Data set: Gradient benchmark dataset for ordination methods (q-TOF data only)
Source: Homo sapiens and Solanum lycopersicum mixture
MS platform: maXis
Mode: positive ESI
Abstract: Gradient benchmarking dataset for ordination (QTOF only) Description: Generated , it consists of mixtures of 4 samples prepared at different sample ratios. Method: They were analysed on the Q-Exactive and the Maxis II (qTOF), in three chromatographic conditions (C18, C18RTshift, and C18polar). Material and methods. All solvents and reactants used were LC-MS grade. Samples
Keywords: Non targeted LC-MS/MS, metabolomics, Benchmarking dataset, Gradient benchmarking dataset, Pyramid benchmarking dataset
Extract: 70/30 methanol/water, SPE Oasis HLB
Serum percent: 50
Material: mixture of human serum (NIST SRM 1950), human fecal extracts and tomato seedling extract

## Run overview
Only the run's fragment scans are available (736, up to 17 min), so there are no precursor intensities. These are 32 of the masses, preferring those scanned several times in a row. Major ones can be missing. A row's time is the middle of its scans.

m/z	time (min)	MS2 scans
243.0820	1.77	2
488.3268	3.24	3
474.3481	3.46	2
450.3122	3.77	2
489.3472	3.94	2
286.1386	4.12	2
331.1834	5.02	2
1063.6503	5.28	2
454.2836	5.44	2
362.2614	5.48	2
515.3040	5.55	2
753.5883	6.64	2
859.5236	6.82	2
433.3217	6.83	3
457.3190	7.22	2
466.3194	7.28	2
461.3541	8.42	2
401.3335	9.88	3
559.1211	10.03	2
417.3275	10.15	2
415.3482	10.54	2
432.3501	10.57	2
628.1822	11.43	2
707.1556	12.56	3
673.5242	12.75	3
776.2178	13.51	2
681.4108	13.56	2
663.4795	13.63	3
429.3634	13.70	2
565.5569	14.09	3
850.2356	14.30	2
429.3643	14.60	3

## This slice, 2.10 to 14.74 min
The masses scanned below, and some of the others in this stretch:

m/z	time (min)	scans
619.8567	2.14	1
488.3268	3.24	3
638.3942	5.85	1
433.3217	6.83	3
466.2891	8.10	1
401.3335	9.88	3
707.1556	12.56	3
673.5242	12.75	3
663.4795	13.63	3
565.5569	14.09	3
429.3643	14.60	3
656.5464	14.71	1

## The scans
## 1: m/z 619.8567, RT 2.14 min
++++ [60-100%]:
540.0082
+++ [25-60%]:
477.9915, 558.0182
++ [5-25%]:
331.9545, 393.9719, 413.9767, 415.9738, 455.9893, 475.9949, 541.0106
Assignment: Reads as inorganic or metal-containing ion. Estimated probability 0.80.

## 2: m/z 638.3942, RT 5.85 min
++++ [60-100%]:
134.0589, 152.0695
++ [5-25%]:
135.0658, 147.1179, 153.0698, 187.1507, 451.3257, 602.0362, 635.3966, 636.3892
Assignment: Ion formula probably C30H52N7O8+. The call may need more than this one scan. Estimated probability 0.59.
Peak assignments: m/z 134.0589 C8H8NO+ | m/z 147.1179 C11H15+ | m/z 153.0698 C12H9+

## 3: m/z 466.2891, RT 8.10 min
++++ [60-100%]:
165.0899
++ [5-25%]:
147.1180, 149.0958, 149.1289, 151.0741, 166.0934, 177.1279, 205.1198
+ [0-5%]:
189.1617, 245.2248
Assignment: Ion formula probably C22H45NO7P+. Another ion of the same compound would help confirm this. Estimated probability 0.56.
Peak assignments: m/z 147.1180 C11H15+ | m/z 149.0958 C10H13O+ | m/z 151.0741 C9H11O2+ | m/z 165.0899 C10H13O2+ | m/z 177.1279 C12H17O+ | m/z 189.1617 C14H21+ | m/z 205.1198 C13H17O2+ | m/z 245.2248 C18H29+

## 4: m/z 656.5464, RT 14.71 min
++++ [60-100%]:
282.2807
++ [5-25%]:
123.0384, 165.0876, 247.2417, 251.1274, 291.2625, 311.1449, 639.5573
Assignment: Ion formula probably C38H74NO7+. Estimated probability 0.66.
Peak assignments: m/z 247.2417 C18H31+ | m/z 251.1274 C14H19O4+ | m/z 282.2807 C18H36NO+
Structure candidates for C38H73NO7 [M+H]+, most likely first: CCCCCCCCCCCCCCC(O)C(O)C(CO)NC(=O)CCCCCCC1C(O)CC(O)C1C=CC(O)CCCCC: 11% | CCCC=CCC=CCC(=O)NC(COCC(O)C(CO)OC(C)C)C(OC(C)C)C(O)CCCCCCCCCCCCCC: 6% | other: 83%

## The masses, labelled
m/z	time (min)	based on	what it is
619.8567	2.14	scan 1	probably an inorganic or metal-containing ion
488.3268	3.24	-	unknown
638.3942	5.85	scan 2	tentatively C30H52N7O8+
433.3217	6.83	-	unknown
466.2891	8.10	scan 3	tentatively C22H45NO7P+
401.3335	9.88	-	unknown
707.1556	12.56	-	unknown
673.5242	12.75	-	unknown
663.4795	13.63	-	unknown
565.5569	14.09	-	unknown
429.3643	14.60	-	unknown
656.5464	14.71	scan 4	tentatively C38H74NO7+